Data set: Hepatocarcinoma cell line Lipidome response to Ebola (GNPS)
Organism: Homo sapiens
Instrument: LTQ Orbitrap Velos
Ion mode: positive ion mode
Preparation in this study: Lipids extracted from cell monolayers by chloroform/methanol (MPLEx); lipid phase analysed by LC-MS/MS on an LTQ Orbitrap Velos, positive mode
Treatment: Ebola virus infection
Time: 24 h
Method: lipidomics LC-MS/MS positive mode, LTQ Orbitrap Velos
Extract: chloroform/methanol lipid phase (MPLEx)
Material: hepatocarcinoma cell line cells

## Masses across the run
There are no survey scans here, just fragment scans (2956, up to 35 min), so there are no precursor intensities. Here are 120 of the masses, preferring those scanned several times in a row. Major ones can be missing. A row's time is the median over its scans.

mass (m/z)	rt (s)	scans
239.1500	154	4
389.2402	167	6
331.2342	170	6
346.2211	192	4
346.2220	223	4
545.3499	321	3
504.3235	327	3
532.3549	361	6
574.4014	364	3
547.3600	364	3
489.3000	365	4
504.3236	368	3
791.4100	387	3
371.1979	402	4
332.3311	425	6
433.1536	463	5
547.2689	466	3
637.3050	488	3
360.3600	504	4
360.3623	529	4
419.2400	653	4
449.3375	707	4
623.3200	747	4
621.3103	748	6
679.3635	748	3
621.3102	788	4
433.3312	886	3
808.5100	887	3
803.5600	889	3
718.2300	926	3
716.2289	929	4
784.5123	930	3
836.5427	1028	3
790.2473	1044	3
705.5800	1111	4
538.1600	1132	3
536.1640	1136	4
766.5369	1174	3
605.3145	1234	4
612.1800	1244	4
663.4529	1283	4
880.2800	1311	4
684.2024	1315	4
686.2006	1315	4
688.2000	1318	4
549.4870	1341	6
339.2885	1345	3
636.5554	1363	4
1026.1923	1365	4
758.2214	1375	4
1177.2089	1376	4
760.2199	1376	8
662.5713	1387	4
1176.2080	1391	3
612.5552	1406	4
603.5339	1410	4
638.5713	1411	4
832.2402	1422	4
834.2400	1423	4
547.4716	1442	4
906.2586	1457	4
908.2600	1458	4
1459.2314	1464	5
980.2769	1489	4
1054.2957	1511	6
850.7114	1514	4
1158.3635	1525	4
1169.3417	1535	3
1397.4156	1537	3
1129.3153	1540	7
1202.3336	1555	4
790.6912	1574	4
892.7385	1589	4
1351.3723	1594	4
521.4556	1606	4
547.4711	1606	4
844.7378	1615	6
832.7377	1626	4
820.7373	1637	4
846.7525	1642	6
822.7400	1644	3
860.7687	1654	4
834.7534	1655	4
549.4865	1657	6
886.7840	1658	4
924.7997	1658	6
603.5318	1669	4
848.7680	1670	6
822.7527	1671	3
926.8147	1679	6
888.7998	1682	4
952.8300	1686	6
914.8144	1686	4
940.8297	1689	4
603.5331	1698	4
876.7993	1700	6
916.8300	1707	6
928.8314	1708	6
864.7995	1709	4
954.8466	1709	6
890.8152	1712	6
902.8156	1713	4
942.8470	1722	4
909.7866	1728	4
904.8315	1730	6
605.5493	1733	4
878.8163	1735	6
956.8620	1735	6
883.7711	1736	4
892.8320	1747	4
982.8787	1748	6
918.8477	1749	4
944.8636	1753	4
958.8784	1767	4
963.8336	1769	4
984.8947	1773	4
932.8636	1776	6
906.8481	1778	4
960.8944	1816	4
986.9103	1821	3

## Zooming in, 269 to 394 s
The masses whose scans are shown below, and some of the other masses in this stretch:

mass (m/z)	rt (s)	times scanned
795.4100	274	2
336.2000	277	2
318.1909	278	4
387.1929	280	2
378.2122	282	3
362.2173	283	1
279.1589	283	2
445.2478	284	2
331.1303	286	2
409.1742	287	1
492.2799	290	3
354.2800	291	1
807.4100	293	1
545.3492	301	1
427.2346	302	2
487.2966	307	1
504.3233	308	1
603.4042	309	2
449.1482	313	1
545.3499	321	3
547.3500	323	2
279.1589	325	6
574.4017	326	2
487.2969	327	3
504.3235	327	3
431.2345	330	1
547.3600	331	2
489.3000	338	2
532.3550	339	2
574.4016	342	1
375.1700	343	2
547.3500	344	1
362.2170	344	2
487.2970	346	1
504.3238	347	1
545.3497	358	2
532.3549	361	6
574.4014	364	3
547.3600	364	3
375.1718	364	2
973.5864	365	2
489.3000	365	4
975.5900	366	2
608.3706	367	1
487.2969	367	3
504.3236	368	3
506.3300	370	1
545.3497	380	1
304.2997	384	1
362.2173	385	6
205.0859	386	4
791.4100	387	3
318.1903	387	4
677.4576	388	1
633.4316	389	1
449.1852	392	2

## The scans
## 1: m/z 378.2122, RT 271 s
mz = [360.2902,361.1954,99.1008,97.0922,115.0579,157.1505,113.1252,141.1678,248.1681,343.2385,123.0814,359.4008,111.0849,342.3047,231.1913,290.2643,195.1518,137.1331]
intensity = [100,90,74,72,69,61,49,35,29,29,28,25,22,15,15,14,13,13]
By mass alone: 137.1331 C10H17+.

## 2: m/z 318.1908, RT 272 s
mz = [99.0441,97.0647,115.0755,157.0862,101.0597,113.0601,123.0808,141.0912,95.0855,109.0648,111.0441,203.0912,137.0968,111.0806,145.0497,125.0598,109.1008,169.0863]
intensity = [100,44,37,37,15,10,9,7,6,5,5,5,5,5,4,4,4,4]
C15H28NO6+; most likely C15H24O6 as [M+NH4]+. No structure assigned. Estimated probability 0.87.
Candidates for C15H24O6 [M+NH4]+, with the chance of each:
11% CC=COC1C(C2COC(C)(C)O2)OC2OC(C)(C)OC21
89% not listed
Annotated peaks:
203.0912: C9H15O5+
157.0862: C8H13O3+
145.0497: C6H9O4+
141.0912: C8H13O2+
137.0968: C9H13O+
125.0598: C7H9O2+
123.0808: C8H11O+
115.0755: C6H11O2+
113.0601: C6H9O2+
111.0806: C7H11O+
111.0441: C6H7O2+
109.0648: C7H9O+
101.0597: C5H9O2+
99.0441: C5H7O2+
97.0647: C6H9O+
95.0855: C7H11+

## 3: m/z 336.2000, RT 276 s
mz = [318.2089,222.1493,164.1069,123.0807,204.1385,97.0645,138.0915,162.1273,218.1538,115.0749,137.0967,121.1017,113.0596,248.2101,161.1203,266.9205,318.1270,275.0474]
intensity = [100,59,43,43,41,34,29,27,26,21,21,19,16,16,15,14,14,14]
By mass alone: 164.1069 C10H14NO+, 162.1273 C11H16N+, 138.0915 C8H12NO+, 137.0967 C9H13O+, 123.0807 C8H11O+, 121.1017 C9H13+, 113.0596 C6H9O2+.

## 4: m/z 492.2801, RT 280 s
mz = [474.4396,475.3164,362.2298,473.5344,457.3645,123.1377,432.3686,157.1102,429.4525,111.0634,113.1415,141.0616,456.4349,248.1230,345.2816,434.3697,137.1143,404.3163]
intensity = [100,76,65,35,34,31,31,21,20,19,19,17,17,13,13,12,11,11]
Ion formula C23H42NO10+; adduct and structure open. This scan alone may not settle the call. Much of the strong signal is not assigned to this ion.

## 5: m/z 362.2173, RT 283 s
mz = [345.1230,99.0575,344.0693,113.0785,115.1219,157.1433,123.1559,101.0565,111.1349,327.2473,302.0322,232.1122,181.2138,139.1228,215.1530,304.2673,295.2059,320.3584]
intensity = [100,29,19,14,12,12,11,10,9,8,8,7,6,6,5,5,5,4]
Ion formula C17H32NO7+; adduct and structure open. This scan alone may not settle the call. Much of the strong signal is not assigned to this ion.

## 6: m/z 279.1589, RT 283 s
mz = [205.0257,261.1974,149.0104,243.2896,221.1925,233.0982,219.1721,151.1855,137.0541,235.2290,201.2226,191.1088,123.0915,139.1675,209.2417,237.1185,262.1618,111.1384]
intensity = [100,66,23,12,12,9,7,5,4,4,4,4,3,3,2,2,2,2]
Ion formula C16H23O4+; adduct and structure open. This scan alone may not settle the call. Much of the strong signal is not assigned to this ion.

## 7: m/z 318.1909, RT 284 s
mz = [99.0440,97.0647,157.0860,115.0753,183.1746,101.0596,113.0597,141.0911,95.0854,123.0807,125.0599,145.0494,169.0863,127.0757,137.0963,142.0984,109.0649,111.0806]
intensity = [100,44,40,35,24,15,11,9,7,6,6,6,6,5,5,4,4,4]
C15H28NO6+; most likely C15H24O6 as [M+NH4]+. No structure assigned. Estimated probability 0.87.
Candidates for C15H24O6 [M+NH4]+, with the chance of each:
11% CC=COC1C(C2COC(C)(C)O2)OC2OC(C)(C)OC21
89% not listed
Annotated peaks:
183.1746: C12H23O+
169.0863: C9H13O3+
157.0860: C8H13O3+
145.0494: C6H9O4+
141.0911: C8H13O2+
137.0963: C9H13O+
127.0757: C7H11O2+
125.0599: C7H9O2+
123.0807: C8H11O+
115.0753: C6H11O2+
113.0597: C6H9O2+
109.0649: C7H9O+
101.0596: C5H9O2+
99.0440: C5H7O2+
97.0647: C6H9O+
95.0854: C7H11+

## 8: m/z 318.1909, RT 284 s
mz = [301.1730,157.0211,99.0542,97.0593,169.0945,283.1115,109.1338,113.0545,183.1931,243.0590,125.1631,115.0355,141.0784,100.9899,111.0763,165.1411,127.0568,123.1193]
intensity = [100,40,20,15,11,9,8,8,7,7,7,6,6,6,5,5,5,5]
Ion formula C15H28NO6+; adduct and structure open. This scan alone may not settle the call. Much of the strong signal is not assigned to this ion.

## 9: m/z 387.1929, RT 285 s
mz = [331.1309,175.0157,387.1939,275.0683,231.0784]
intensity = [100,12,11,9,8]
Neutral losses: C4H8 to 331.1309. Ranked ion formulas (unconfirmed): C19H32O6P+ 0.52. If C19H32O6P+: peaks explained: 331.1309 C15H24O6P+, 275.0683 C11H16O6P+, 231.0784 C10H16O4P+, 175.0157 C6H8O4P+.

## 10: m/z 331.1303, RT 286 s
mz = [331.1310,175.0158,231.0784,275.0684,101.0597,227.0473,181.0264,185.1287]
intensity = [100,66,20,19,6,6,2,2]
Tentative composition C15H24O6P+. Estimated probability 0.50.
Candidates for C15H23O6P [M+H]+, with the chance of each:
15% CCCCOP(=O)(OCC1(CO)COC1)Oc1ccccc1 (in silico)
85% not listed
Annotated peaks:
331.1310: C15H24O6P+ precursor
275.0684: C11H16O6P+ (C4H8 lost)
231.0784: C10H16O4P+
227.0473: C10H12O4P+
175.0158: C6H8O4P+
101.0597: C5H9O2+

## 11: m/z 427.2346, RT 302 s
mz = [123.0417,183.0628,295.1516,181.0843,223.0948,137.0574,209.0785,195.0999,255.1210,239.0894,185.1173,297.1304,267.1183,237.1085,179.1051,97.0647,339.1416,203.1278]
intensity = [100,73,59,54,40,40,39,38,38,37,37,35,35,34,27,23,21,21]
By mass alone: 97.0647 C6H9O+.

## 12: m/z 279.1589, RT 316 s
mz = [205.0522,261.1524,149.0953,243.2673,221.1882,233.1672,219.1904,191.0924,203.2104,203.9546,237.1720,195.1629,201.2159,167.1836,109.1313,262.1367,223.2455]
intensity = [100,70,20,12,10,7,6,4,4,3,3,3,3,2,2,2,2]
Ion formula C16H23O4+; adduct and structure open. This scan alone may not settle the call. Much of the strong signal is not assigned to this ion.

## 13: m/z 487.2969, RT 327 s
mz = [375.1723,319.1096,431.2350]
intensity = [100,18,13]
Tentatively CC(C)(C)c1cc2c(c(C(C)(C)C)c1)OP(=O)(O)Oc1c(cc(C(C)(C)C)cc1C(C)(C)C)C2 (C29H43O4P, [M+H]+). Estimated probability 0.54.
Candidates for C29H43O4P [M+H]+, with the chance of each:
54% CC(C)(C)c1cc2c(c(C(C)(C)C)c1)OP(=O)(O)Oc1c(cc(C(C)(C)C)cc1C(C)(C)C)C2
4% CC(C)(C)c1ccc2c(C(C)(C)C)c1Cc1c(C(C)(C)C)ccc(c1C(C)(C)C)OP(=O)(O)O2
4% COP1(=O)Oc2c(cc(C(C)(C)C)cc2C(C)(C)C)-c2cc(C(C)(C)C)cc(C(C)(C)C)c2O1
4% CC(C)(C)c1cc2c(c(C(C)(C)C)c1)Cc1c(cc(C(C)(C)C)cc1C(C)(C)C)OP(=O)(O)O2
34% not listed
Annotated peaks:
431.2350: C25H36O4P+ (C4H8 lost)
375.1723: C21H28O4P+
319.1096: C17H20O4P+

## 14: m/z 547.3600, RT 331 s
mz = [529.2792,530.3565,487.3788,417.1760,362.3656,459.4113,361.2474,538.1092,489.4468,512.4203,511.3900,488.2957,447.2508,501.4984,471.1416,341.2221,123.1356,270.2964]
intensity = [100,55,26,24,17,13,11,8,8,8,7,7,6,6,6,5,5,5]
Tentative composition C30H52NaO7+. Much of the strong signal is not assigned to this ion.

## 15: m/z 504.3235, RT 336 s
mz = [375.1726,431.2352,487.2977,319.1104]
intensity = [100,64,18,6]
Appears at about the same time as scan 13, and together they fit one molecule, C29H43O4P, as [M+H]+ there and [M+NH4]+ here. That would make the ion C29H47NO4P+.
Candidates for C29H43O4P [M+NH4]+, with the chance of each:
47% CC(C)(C)c1cc2c(c(C(C)(C)C)c1)OP(=O)(O)Oc1c(cc(C(C)(C)C)cc1C(C)(C)C)C2
53% not listed
Annotated peaks:
487.2977: C29H44O4P+ (NH3 lost)
431.2352: C25H36O4P+ (C4H11N lost)
375.1726: C21H28O4P+
319.1104: C17H20O4P+

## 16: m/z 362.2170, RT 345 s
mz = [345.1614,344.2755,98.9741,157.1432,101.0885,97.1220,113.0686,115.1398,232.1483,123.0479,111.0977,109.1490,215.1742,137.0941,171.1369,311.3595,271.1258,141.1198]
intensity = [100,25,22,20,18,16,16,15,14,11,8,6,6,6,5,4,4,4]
Ion formula C17H32NO7+; adduct and structure open. This scan alone may not settle the call. Much of the strong signal is not assigned to this ion.

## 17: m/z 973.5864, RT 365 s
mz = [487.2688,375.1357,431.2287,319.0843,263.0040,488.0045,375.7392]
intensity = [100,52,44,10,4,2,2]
Tentative composition C58H87O8P2+. This scan alone may not settle the call. Estimated probability 0.82.
Annotated peaks:
375.1357: C20H24O5P+

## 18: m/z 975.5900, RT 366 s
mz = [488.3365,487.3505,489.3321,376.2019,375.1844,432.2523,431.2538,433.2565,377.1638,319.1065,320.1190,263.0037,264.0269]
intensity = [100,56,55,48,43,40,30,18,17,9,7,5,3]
Tentative composition C58H87O8P2+. The selected precursor is its M+2 isotope peak.

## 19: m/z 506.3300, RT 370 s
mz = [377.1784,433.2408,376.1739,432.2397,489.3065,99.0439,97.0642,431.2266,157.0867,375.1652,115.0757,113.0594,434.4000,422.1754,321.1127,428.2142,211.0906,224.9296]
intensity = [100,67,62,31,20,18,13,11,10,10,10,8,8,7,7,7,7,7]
By mass alone: 157.0867 C8H13O3+, 115.0757 C6H11O2+, 99.0439 C5H7O2+.

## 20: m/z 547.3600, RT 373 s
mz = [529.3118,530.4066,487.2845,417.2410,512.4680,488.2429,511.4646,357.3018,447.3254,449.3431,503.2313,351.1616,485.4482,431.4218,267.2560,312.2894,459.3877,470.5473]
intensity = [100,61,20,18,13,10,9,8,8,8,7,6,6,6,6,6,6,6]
Tentative composition C30H52NaO7+. This scan alone may not settle the call. Much of the strong signal is not assigned to this ion.

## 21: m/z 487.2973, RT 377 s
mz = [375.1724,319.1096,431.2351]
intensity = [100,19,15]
Tentatively CC(C)(C)c1cc2c(c(C(C)(C)C)c1)OP(=O)(O)Oc1c(cc(C(C)(C)C)cc1C(C)(C)C)C2 (C29H43O4P, [M+H]+). Estimated probability 0.54.
Candidates for C29H43O4P [M+H]+, with the chance of each:
54% CC(C)(C)c1cc2c(c(C(C)(C)C)c1)OP(=O)(O)Oc1c(cc(C(C)(C)C)cc1C(C)(C)C)C2
4% CC(C)(C)c1ccc2c(C(C)(C)C)c1Cc1c(C(C)(C)C)ccc(c1C(C)(C)C)OP(=O)(O)O2
4% COP1(=O)Oc2c(cc(C(C)(C)C)cc2C(C)(C)C)-c2cc(C(C)(C)C)cc(C(C)(C)C)c2O1
4% CC(C)(C)c1cc2c(c(C(C)(C)C)c1)Cc1c(cc(C(C)(C)C)cc1C(C)(C)C)OP(=O)(O)O2
34% not listed
Annotated peaks:
431.2351: C25H36O4P+ (C4H8 lost)
375.1724: C21H28O4P+
319.1096: C17H20O4P+

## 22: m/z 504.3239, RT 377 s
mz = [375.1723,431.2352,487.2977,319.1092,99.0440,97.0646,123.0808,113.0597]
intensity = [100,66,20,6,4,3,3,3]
Comes out with scan 21, and together they fit one molecule, C29H43O4P, as [M+H]+ there and [M+NH4]+ here. So this ion is probably C29H47NO4P+.
Candidates for C29H43O4P [M+NH4]+, with the chance of each:
47% CC(C)(C)c1cc2c(c(C(C)(C)C)c1)OP(=O)(O)Oc1c(cc(C(C)(C)C)cc1C(C)(C)C)C2
53% not listed
Annotated peaks:
487.2977: C29H44O4P+ (NH3 lost)
431.2352: C25H36O4P+ (C4H11N lost)
375.1723: C21H28O4P+
319.1092: C17H20O4P+

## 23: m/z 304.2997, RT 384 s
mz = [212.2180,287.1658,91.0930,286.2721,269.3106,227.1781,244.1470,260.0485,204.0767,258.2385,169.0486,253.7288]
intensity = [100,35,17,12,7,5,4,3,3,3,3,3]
Ion formula C21H38N+; adduct and structure open. This scan alone may not settle the call.

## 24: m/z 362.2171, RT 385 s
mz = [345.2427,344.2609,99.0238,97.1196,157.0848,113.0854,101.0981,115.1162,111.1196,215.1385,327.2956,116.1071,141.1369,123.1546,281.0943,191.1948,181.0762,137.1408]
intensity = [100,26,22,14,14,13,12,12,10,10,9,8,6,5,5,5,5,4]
Ion formula C17H32NO7+; adduct and structure open. This scan alone may not settle the call. Much of the strong signal is not assigned to this ion.

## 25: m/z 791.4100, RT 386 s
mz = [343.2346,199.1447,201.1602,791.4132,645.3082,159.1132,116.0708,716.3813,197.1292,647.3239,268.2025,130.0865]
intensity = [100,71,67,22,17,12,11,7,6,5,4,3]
By mass alone: 159.1132 C7H15N2O2+, 116.0708 C5H10NO2+.

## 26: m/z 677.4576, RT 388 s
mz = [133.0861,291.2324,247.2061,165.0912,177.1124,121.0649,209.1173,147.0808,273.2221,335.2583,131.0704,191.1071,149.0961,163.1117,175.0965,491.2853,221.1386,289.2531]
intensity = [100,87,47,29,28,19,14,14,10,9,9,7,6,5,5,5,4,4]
By mass alone: 163.1117 C11H15O+, 149.0961 C10H13O+, 133.0861 C6H13O3+, 131.0704 C6H11O3+, 121.0649 C8H9O+. Ranked ion formulas (unconfirmed): C34H65N2O11+ 0.43.

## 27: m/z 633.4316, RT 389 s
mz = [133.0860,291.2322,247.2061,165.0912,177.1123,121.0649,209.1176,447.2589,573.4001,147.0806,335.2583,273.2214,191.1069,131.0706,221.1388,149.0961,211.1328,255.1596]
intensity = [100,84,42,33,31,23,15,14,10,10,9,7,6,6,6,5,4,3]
Tentative composition C32H61N2O10+. Estimated probability 0.57.
Candidates for C32H57NO10 [M+NH4]+, with the chance of each:
18% CCCCCCCCCc1ccc(OCCOCCOCCOCCOCCOCCOCCOCCOC(N)=O)cc1 (in silico)
82% not listed
Annotated peaks:
573.4001: C31H57O9+ (CH4N2O lost)
447.2589: C22H39O9+
335.2583: C21H35O3+
291.2322: C19H31O2+
273.2214: C19H29O+
247.2061: C17H27O+
221.1388: C10H21O5+
209.1176: C12H17O3+
191.1069: C12H15O2+
177.1123: C8H17O4+
165.0912: C10H13O2+
149.0961: C10H13O+
147.0806: C10H11O+
133.0860: C6H13O3+
131.0706: C6H11O3+
121.0649: C8H9O+

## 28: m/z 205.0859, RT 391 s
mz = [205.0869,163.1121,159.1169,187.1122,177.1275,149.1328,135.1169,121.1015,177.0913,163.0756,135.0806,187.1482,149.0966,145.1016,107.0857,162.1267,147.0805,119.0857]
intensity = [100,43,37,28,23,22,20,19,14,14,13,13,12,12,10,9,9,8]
Ion formula C12H13O3+; adduct and structure open. This scan alone may not settle the call.

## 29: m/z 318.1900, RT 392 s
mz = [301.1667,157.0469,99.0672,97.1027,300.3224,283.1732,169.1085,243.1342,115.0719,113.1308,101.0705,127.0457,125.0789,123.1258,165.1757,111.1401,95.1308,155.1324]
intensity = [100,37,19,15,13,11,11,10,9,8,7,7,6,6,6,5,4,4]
Ion formula C15H28NO6+; adduct and structure open. This scan alone may not settle the call.

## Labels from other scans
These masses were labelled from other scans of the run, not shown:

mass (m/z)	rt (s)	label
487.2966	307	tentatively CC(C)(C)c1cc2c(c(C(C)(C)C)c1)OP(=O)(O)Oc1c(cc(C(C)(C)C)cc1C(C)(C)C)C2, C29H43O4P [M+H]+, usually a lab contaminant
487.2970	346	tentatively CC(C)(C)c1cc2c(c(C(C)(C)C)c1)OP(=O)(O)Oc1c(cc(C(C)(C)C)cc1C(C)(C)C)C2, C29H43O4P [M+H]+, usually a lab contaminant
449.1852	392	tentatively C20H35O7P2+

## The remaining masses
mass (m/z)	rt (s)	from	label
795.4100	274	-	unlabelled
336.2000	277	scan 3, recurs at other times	unlabelled (perhaps background, or a peak's tail)
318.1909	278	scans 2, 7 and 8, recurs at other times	probably C15H24O6 [M+NH4]+ (perhaps background, or a peak's tail)
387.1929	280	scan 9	unlabelled
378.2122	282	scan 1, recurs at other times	unlabelled (perhaps background, or a peak's tail)
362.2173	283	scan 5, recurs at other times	probably C17H32NO7+ (the spectrum may be mixed) (perhaps background, or a peak's tail)
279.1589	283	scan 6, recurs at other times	probably C16H23O4+ (the spectrum may be mixed) (perhaps background, or a peak's tail)
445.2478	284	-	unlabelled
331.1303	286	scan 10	tentatively C15H24O6P+
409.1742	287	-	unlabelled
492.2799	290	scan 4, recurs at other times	probably C23H42NO10+ (the spectrum may be mixed) (perhaps background, or a peak's tail)
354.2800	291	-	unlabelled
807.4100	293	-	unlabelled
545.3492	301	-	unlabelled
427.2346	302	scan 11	unlabelled
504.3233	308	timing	probably [M+NH4]+ of the molecule that gives 487.2966 (C29H43O4P), usually a lab contaminant
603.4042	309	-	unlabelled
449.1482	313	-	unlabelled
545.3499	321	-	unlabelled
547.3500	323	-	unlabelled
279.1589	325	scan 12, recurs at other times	probably C16H23O4+ (the spectrum may be mixed) (perhaps background, or a peak's tail)
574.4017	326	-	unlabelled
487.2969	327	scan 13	tentatively CC(C)(C)c1cc2c(c(C(C)(C)C)c1)OP(=O)(O)Oc1c(cc(C(C)(C)C)cc1C(C)(C)C)C2, C29H43O4P [M+H]+, usually a lab contaminant
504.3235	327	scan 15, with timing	probably [M+NH4]+ of the molecule that gives 487.2969 (C29H43O4P), usually a lab contaminant
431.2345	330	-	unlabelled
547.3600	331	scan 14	tentatively C30H52NaO7+ (the spectrum may be mixed)
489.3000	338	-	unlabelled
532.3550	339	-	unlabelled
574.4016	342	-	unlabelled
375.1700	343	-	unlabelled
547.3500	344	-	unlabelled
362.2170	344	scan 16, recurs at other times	probably C17H32NO7+ (the spectrum may be mixed) (perhaps background, or a peak's tail)
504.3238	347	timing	probably [M+NH4]+ of the molecule that gives 487.2970 (C29H43O4P), usually a lab contaminant
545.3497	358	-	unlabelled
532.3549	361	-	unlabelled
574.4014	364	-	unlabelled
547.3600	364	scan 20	tentatively C30H52NaO7+ (the spectrum may be mixed)
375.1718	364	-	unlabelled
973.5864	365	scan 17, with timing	probably [2M+H]+ of the molecule that gives 487.2969 (C29H43O4P), usually a lab contaminant
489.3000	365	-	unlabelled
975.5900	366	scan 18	perhaps an isotope peak of C58H87O8P2+
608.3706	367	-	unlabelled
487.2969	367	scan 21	tentatively CC(C)(C)c1cc2c(c(C(C)(C)C)c1)OP(=O)(O)Oc1c(cc(C(C)(C)C)cc1C(C)(C)C)C2, C29H43O4P [M+H]+, usually a lab contaminant
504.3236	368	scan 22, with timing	probably [M+NH4]+ of the molecule that gives 487.2969 (C29H43O4P), usually a lab contaminant
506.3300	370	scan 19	unlabelled
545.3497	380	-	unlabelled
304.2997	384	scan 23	probably C21H38N+
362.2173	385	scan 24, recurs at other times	probably C17H32NO7+ (the spectrum may be mixed) (perhaps background, or a peak's tail)
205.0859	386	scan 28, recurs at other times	probably C12H13O3+ (perhaps background, or a peak's tail)
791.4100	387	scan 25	unlabelled
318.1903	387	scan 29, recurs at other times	probably C15H28NO6+ (perhaps background, or a peak's tail)
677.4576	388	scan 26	unlabelled
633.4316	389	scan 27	tentatively C32H61N2O10+

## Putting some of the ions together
- At 307 s, 2 masses probably come from one molecule, tentatively CC(C)(C)c1cc2c(c(C(C)(C)C)c1)OP(=O)(O)Oc1c(cc(C(C)(C)C)cc1C(C)(C)C)C2 (C29H43O4P), usually a lab contaminant: 487.2966 [M+H]+ and 504.3233 [M+NH4]+.
- At 327 s, 2 masses probably come from one molecule, tentatively CC(C)(C)c1cc2c(c(C(C)(C)C)c1)OP(=O)(O)Oc1c(cc(C(C)(C)C)cc1C(C)(C)C)C2 (C29H43O4P), usually a lab contaminant: 487.2969 [M+H]+ and 504.3235 [M+NH4]+.
- At 346 s, 2 masses probably come from one molecule, tentatively CC(C)(C)c1cc2c(c(C(C)(C)C)c1)OP(=O)(O)Oc1c(cc(C(C)(C)C)cc1C(C)(C)C)C2 (C29H43O4P), usually a lab contaminant: 487.2970 [M+H]+ and 504.3238 [M+NH4]+.
- At 367 s, 3 masses probably come from one molecule, tentatively CC(C)(C)c1cc2c(c(C(C)(C)C)c1)OP(=O)(O)Oc1c(cc(C(C)(C)C)cc1C(C)(C)C)C2 (C29H43O4P), usually a lab contaminant: 487.2969 [M+H]+, 504.3236 [M+NH4]+ and 973.5864 [2M+H]+.